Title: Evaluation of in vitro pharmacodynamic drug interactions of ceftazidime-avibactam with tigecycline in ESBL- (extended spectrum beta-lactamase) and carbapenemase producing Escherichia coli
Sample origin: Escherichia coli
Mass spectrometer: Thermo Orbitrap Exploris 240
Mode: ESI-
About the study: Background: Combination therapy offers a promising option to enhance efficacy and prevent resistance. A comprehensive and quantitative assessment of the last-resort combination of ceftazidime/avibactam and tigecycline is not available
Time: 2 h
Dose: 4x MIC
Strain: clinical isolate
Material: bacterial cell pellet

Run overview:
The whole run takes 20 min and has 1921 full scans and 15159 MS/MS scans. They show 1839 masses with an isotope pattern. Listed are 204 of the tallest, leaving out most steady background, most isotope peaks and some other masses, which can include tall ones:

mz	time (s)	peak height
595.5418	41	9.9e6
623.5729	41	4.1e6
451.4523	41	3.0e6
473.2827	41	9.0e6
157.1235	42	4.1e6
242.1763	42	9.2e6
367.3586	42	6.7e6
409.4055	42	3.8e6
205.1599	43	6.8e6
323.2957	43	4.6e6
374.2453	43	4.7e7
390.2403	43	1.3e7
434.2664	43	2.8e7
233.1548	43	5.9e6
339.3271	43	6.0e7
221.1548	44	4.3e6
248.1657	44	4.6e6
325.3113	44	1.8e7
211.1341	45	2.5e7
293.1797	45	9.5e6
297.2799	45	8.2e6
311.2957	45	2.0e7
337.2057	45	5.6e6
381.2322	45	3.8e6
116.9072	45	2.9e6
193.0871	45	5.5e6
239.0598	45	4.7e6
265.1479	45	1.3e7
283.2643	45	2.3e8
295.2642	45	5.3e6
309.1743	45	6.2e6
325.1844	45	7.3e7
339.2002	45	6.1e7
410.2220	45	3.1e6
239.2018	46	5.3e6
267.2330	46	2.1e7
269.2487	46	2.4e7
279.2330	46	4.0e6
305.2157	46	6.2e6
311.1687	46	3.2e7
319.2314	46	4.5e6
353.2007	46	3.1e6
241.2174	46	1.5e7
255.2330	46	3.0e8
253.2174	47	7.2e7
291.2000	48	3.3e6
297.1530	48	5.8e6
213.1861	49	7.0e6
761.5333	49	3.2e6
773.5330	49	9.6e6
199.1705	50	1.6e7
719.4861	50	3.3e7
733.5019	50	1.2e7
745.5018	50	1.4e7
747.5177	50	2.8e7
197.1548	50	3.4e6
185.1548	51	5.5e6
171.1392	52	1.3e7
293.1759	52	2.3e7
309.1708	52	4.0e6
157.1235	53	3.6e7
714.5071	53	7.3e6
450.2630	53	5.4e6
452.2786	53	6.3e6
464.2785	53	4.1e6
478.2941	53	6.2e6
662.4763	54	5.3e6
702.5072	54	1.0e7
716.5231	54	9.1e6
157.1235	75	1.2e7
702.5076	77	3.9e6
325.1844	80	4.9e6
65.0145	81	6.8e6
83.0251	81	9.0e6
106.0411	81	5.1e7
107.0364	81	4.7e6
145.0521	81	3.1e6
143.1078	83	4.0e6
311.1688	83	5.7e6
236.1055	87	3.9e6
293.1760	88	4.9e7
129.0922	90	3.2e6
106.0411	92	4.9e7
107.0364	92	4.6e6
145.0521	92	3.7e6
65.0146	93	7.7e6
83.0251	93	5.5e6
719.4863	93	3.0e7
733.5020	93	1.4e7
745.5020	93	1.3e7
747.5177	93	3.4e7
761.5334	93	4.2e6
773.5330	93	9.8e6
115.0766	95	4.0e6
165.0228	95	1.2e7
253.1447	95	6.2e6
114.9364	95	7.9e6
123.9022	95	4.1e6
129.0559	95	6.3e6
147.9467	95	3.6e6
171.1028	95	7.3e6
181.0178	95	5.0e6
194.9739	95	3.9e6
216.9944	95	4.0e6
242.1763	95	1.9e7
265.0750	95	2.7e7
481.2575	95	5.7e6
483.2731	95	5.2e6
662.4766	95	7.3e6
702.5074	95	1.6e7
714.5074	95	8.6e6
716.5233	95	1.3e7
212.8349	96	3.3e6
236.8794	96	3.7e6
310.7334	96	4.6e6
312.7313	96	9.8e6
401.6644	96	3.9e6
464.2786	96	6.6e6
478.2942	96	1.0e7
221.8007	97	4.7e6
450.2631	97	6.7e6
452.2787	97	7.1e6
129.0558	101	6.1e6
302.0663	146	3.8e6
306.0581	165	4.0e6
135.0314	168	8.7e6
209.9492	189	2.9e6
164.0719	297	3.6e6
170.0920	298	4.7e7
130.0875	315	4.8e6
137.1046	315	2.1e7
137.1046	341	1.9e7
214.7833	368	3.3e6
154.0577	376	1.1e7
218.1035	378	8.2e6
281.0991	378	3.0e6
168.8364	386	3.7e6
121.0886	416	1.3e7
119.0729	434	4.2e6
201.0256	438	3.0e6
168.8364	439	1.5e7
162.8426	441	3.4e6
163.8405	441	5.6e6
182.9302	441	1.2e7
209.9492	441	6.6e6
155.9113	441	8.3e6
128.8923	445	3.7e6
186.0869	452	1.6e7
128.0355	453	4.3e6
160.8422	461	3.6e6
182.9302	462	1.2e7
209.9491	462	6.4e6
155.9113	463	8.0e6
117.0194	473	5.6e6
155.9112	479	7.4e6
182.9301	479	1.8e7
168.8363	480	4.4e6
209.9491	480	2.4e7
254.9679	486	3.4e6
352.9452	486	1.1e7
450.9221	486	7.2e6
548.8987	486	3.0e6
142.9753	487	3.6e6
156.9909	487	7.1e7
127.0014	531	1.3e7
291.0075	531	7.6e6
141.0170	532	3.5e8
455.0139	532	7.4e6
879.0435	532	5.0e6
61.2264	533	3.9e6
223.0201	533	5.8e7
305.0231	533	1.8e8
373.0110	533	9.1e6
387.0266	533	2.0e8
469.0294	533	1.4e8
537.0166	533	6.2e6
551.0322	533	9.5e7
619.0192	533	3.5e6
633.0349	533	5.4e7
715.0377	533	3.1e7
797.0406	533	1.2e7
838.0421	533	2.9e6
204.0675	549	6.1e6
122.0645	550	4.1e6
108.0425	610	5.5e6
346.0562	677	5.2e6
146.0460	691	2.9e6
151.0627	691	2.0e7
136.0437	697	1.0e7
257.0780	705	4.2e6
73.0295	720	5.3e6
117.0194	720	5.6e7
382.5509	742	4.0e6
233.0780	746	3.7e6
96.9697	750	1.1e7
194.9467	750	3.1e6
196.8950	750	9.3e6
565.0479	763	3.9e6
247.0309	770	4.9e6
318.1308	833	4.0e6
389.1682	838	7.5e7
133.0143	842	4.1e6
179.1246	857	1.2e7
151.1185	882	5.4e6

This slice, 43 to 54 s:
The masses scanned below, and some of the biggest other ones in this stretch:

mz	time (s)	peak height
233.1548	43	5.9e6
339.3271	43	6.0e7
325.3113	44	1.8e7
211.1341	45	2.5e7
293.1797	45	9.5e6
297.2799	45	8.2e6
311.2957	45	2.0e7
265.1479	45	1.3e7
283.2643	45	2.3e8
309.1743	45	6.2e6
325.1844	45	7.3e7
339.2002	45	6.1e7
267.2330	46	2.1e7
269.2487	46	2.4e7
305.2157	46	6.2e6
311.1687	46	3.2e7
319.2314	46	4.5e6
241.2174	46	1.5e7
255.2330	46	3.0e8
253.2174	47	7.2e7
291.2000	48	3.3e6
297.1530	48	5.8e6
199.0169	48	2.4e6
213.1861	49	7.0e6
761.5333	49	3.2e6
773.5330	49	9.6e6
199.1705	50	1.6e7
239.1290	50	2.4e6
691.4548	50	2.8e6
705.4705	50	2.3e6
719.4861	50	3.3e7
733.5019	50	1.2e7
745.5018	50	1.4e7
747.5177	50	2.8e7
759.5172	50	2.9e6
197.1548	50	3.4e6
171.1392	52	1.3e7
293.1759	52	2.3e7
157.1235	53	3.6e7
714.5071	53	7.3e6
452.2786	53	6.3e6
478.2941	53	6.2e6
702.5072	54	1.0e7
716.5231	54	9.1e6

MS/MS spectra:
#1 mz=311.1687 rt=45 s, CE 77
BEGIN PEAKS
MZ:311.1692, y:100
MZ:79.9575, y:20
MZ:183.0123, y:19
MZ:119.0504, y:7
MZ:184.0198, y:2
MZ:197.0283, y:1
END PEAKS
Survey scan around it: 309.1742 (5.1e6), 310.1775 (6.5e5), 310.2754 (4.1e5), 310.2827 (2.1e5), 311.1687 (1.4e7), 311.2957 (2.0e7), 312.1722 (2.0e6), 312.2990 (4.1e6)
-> Likely formula C17H28O3S ([M-H]-, ion C17H27O3S-). Confidence 1.00.
Fragment ions: 119.0504 C8H7O- (loss of C9H20O2S); 183.0123 C8H7O3S- (loss of C9H20); 197.0283 C9H9O3S- (loss of C8H18); 311.1692 C17H27O3S- precursor
Ranked candidates for C17H28O3S [M-H]-: 14% 4-undecan-3-ylbenzenesulfonic acid, CCCCCCCCC(CC)c1ccc(S(=O)(=O)O)cc1; 8% 4-undecan-2-ylbenzenesulfonic acid, CCCCCCCCCC(C)c1ccc(S(=O)(=O)O)cc1; 78% something else

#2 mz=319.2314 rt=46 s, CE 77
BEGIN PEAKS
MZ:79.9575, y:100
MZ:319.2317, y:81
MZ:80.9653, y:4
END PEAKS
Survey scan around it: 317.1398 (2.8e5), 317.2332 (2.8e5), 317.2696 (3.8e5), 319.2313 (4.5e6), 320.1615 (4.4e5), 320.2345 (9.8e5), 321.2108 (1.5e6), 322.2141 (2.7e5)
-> Likely formula C17H36O3S ([M-H]-, ion C17H35O3S-). Confidence 0.97.
Fragment ions: 80.9653 HO3S-; 319.2317 C17H35O3S- precursor
Ranked candidates for C17H36O3S [M-H]-: 10% heptadecane-1-sulfonic acid, CCCCCCCCCCCCCCCCCS(=O)(=O)O; 90% something else

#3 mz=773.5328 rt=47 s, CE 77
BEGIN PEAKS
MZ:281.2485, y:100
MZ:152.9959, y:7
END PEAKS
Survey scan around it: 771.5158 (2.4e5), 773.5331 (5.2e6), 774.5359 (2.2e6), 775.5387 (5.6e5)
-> phosphatidylglycerol (or its isomer BMP); PG 18:1_18:1; C42H79O10P; [M-H]-.
Fragment ions: 152.9959 C3H6O5P-; 281.2485 C18H33O2-

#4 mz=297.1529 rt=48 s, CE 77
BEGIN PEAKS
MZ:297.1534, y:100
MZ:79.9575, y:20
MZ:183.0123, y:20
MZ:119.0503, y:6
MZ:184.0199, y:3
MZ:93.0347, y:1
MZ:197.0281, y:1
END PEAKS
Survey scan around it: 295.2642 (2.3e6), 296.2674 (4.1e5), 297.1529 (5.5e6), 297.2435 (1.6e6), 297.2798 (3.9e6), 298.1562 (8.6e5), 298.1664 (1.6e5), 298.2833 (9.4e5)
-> The ion is C16H25O3S-. Confidence 1.00. Class: Benzene and substituted derivatives. May be an in-source fragment.
Fragment ions: 93.0347 C6H5O-; 119.0503 C8H7O- (loss of C8H18O2S); 183.0123 C8H7O3S- (loss of C8H18); 184.0199 C8H8O3S-•; 197.0281 C9H9O3S- (loss of C7H16); 297.1534 C16H25O3S- precursor

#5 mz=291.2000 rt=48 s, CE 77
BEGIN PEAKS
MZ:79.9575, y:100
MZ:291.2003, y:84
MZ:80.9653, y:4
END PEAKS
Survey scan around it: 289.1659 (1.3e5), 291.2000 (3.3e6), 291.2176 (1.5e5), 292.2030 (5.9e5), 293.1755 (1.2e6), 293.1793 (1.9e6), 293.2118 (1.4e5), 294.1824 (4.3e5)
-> Likely formula C15H32O3S ([M-H]-, ion C15H31O3S-). Confidence 0.98.
Fragment ions: 80.9653 HO3S-; 291.2003 C15H31O3S- precursor
Ranked candidates for C15H32O3S [M-H]-: 25% pentadecane-1-sulfonic acid, CCCCCCCCCCCCCCCS(=O)(=O)O; 75% something else

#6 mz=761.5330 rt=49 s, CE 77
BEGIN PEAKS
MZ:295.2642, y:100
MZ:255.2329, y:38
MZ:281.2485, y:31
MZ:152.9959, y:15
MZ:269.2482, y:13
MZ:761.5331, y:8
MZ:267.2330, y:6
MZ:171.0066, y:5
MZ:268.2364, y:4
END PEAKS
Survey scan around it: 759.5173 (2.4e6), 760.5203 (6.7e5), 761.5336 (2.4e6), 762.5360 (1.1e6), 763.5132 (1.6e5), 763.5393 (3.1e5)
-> Level 3: PG 16:0_19:1 | C41H79O10P | [M-H]-. Chain lengths come from the fragments; sn-positions and double-bond positions are open.
Fragment ions: 152.9959 C3H6O5P-; 171.0066 C3H8O6P-; 255.2329 C16H31O2-; 267.2330 C17H31O2-; 269.2482 C17H33O2-; 281.2485 C18H33O2-; 295.2642 C19H35O2-; 761.5331 C41H78O10P- precursor

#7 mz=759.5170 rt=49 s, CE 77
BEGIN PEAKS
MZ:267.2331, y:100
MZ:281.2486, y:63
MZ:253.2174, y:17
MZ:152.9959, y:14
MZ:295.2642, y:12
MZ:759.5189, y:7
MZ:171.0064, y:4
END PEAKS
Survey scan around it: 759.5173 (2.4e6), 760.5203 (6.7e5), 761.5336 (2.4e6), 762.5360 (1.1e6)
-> Level 3: PG 17:1_18:1 | C41H77O10P | [M-H]-.
Fragment ions: 152.9959 C3H6O5P-; 171.0064 C3H8O6P-; 253.2174 C16H29O2-; 267.2331 C17H31O2-; 281.2486 C18H33O2-; 295.2642 C19H35O2-; 759.5189 C41H76O10P- precursor

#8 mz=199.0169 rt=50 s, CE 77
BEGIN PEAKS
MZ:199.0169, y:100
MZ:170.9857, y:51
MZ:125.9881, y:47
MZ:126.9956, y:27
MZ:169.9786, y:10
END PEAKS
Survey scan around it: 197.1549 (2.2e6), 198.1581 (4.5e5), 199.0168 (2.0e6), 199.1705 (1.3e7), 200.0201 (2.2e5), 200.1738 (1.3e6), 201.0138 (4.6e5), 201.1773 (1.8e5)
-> Likely formula C9H9ClO3 ([M-H]-, ion C9H8ClO3-). Confidence 0.98. Class: Benzene and substituted derivatives.
Fragment ions: 125.9881 C6H3ClO-•; 126.9956 C6H4ClO- (loss of C3H4O2); 169.9786 C7H3ClO3-•; 170.9857 C7H4ClO3- (loss of C2H4); 199.0169 C9H8ClO3- precursor

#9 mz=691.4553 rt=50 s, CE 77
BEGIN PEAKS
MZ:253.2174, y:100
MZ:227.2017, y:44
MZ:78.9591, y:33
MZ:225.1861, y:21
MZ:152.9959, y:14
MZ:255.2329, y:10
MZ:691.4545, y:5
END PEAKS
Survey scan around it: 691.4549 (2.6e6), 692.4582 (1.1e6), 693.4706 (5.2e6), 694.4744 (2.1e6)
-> PG 14:0_16:1, C36H69O10P, [M-H]-; phosphatidylglycerol (or its isomer BMP) by its class-specific fragments. Chain lengths come from the fragments; sn-positions and double-bond positions are open.
Fragment ions: 78.9591 O3P-; 152.9959 C3H6O5P-; 225.1861 C14H25O2-; 227.2017 C14H27O2-; 253.2174 C16H29O2-; 255.2329 C16H31O2-; 691.4545 C36H68O10P- precursor

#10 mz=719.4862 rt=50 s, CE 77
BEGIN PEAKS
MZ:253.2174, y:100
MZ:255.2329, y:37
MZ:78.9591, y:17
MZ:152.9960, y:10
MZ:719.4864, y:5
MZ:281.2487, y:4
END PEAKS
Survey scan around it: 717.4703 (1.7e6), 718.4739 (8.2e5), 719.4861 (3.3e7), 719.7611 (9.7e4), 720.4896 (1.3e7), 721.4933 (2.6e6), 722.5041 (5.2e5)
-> [M-H]- of PG 16:0_16:1, C38H73O10P (rule-based lipid annotation). Chain lengths come from the fragments; sn-positions and double-bond positions are open.
Fragment ions: 78.9591 O3P-; 152.9960 C3H6O5P-; 253.2174 C16H29O2-; 255.2329 C16H31O2-; 281.2487 C18H33O2-; 719.4864 C38H72O10P- precursor

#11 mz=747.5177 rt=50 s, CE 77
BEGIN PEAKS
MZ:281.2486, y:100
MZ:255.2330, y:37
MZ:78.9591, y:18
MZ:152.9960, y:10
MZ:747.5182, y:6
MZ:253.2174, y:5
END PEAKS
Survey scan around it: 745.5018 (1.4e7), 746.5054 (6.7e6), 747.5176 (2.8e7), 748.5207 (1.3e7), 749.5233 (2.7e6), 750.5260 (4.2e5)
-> Fragments are those of a phosphatidylglycerol (or its isomer BMP). Mass fits PG 16:0_18:1, C40H77O10P, as [M-H]-.
Fragment ions: 78.9591 O3P-; 152.9960 C3H6O5P-; 253.2174 C16H29O2-; 255.2330 C16H31O2-; 281.2486 C18H33O2-; 747.5182 C40H76O10P- precursor

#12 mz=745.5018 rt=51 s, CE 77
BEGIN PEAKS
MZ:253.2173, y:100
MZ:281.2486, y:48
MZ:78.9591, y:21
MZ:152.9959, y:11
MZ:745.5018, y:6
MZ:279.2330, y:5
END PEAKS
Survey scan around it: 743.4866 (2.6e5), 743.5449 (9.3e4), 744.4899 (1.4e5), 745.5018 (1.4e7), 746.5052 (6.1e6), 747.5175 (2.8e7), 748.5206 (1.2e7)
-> The fragments point to phosphatidylglycerol (or its isomer BMP): PG 16:1_18:1, C40H75O10P, [M-H]-.
Fragment ions: 78.9591 O3P-; 152.9959 C3H6O5P-; 253.2173 C16H29O2-; 279.2330 C18H31O2-; 281.2486 C18H33O2-; 745.5018 C40H74O10P- precursor

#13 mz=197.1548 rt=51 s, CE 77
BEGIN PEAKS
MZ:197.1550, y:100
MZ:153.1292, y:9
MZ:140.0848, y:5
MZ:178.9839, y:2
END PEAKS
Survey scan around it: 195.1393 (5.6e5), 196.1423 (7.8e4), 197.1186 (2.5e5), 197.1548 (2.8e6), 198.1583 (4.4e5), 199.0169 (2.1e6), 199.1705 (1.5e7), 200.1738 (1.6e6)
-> Likely formula C12H22O2 ([M-H]-, ion C12H21O2-). Confidence 1.00.
Fragment ions: 153.1292 C10H17O- (loss of C2H4O); 197.1550 C12H21O2- precursor

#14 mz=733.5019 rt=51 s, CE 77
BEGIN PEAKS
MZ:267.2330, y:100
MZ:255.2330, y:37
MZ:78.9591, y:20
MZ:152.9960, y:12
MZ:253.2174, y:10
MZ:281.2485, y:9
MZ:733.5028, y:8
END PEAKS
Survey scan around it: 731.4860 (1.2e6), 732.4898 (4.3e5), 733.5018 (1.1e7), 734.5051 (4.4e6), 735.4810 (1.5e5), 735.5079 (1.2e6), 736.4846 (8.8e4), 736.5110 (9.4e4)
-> The fragments point to phosphatidylglycerol (or its isomer BMP): PG 16:0_17:1, C39H75O10P, [M-H]-.
Fragment ions: 78.9591 O3P-; 152.9960 C3H6O5P-; 253.2174 C16H29O2-; 255.2330 C16H31O2-; 267.2330 C17H31O2-; 281.2485 C18H33O2-; 733.5028 C39H74O10P- precursor

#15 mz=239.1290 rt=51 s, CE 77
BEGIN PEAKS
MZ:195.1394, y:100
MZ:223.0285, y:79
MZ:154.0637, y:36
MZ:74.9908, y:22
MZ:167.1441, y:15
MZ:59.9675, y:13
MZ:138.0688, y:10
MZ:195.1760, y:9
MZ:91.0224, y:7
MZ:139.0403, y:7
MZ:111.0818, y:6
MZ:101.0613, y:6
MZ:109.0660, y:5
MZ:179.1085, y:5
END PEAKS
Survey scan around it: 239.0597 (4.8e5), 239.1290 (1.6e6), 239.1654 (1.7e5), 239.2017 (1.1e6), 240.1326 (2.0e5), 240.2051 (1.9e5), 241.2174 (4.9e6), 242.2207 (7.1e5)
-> Likely formula C13H20O4 ([M-H]-, ion C13H19O4-). Confidence 0.99.
Fragment ions: 101.0613 C5H9O2- (loss of C8H10O2); 109.0660 C7H9O- (loss of C6H10O3); 111.0818 C7H11O- (loss of C6H8O3); 139.0403 C7H7O3- (loss of C6H12O); 154.0637 C8H10O3-•; 167.1441 C11H19O- (loss of C2O3); 179.1085 C11H15O2- (loss of C2H4O2); 195.1394 C12H19O2- (loss of CO2)
Ranked candidates for C13H20O4 [M-H]-: 20% CC(C)CC(=O)C1=C(O)C(CC(C)C)OC1=O; 80% something else

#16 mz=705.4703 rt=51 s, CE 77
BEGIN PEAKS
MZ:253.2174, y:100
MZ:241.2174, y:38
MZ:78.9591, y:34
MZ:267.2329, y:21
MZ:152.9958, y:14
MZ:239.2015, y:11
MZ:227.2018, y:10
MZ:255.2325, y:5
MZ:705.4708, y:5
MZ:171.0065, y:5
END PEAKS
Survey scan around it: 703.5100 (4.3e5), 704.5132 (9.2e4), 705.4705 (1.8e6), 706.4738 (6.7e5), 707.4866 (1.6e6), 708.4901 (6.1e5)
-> Level 3: PG 15:0_16:1 | C37H71O10P | [M-H]-. Chain lengths come from the fragments; sn-positions and double-bond positions are open.
Fragment ions: 78.9591 O3P-; 152.9958 C3H6O5P-; 171.0065 C3H8O6P-; 227.2018 C14H27O2-; 239.2015 C15H27O2-; 241.2174 C15H29O2-; 253.2174 C16H29O2-; 255.2325 C16H31O2-; 267.2329 C17H31O2-; 705.4708 C37H70O10P- precursor

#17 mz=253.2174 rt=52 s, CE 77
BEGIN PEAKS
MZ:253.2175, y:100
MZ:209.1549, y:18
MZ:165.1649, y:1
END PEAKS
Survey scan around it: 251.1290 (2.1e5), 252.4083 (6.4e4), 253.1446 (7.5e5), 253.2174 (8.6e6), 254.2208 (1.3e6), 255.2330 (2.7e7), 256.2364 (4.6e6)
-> The ion is C16H29O2-. May be an in-source fragment. Confidence 1.00.
Fragment ions: 165.1649 C12H21- (loss of C4H8O2); 209.1549 C13H21O2- (loss of C3H8); 253.2175 C16H29O2- precursor

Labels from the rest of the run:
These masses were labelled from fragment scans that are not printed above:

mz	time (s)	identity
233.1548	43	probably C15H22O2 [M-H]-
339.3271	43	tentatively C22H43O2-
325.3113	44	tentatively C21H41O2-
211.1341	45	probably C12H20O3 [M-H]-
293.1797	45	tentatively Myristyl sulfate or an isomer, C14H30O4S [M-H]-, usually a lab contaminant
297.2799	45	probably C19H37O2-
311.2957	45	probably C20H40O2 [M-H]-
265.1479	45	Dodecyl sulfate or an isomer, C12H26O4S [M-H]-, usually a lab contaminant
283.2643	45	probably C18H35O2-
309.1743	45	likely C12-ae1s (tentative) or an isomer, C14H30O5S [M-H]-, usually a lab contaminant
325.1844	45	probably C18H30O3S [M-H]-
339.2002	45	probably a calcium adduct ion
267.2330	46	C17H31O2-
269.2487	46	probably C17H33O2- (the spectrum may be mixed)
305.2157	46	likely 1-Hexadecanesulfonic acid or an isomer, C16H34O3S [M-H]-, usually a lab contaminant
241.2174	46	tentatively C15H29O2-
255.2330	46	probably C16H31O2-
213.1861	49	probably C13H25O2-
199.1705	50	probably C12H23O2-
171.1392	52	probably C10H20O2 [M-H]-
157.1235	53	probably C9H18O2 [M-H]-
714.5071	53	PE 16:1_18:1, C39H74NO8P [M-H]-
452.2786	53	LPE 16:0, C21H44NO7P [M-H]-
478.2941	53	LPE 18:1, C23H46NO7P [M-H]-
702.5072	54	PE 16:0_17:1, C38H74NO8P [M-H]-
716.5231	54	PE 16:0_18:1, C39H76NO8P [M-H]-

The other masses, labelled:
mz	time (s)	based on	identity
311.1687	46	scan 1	probably C17H28O3S [M-H]-
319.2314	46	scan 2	probably C17H36O3S [M-H]-
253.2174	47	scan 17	C16H29O2-
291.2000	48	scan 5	probably C15H32O3S [M-H]-
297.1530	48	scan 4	C16H25O3S-
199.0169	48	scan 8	probably C9H9ClO3 [M-H]-
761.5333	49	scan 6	PG 16:0_19:1 or its isomer BMP, C41H79O10P [M-H]-
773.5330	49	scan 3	PG 18:1_18:1 or its isomer BMP, C42H79O10P [M-H]-
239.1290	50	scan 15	probably C13H20O4 [M-H]-
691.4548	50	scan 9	PG 14:0_16:1 or its isomer BMP, C36H69O10P [M-H]-
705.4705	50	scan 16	PG 15:0_16:1 or its isomer BMP, C37H71O10P [M-H]-
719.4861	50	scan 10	PG 16:0_16:1 or its isomer BMP, C38H73O10P [M-H]-
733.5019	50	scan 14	PG 16:0_17:1 or its isomer BMP, C39H75O10P [M-H]-
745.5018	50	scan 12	PG 16:1_18:1 or its isomer BMP, C40H75O10P [M-H]-
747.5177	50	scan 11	PG 16:0_18:1 or its isomer BMP, C40H77O10P [M-H]-
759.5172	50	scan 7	PG 17:1_18:1 or its isomer BMP, C41H77O10P [M-H]-
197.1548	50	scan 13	probably C12H22O2 [M-H]-
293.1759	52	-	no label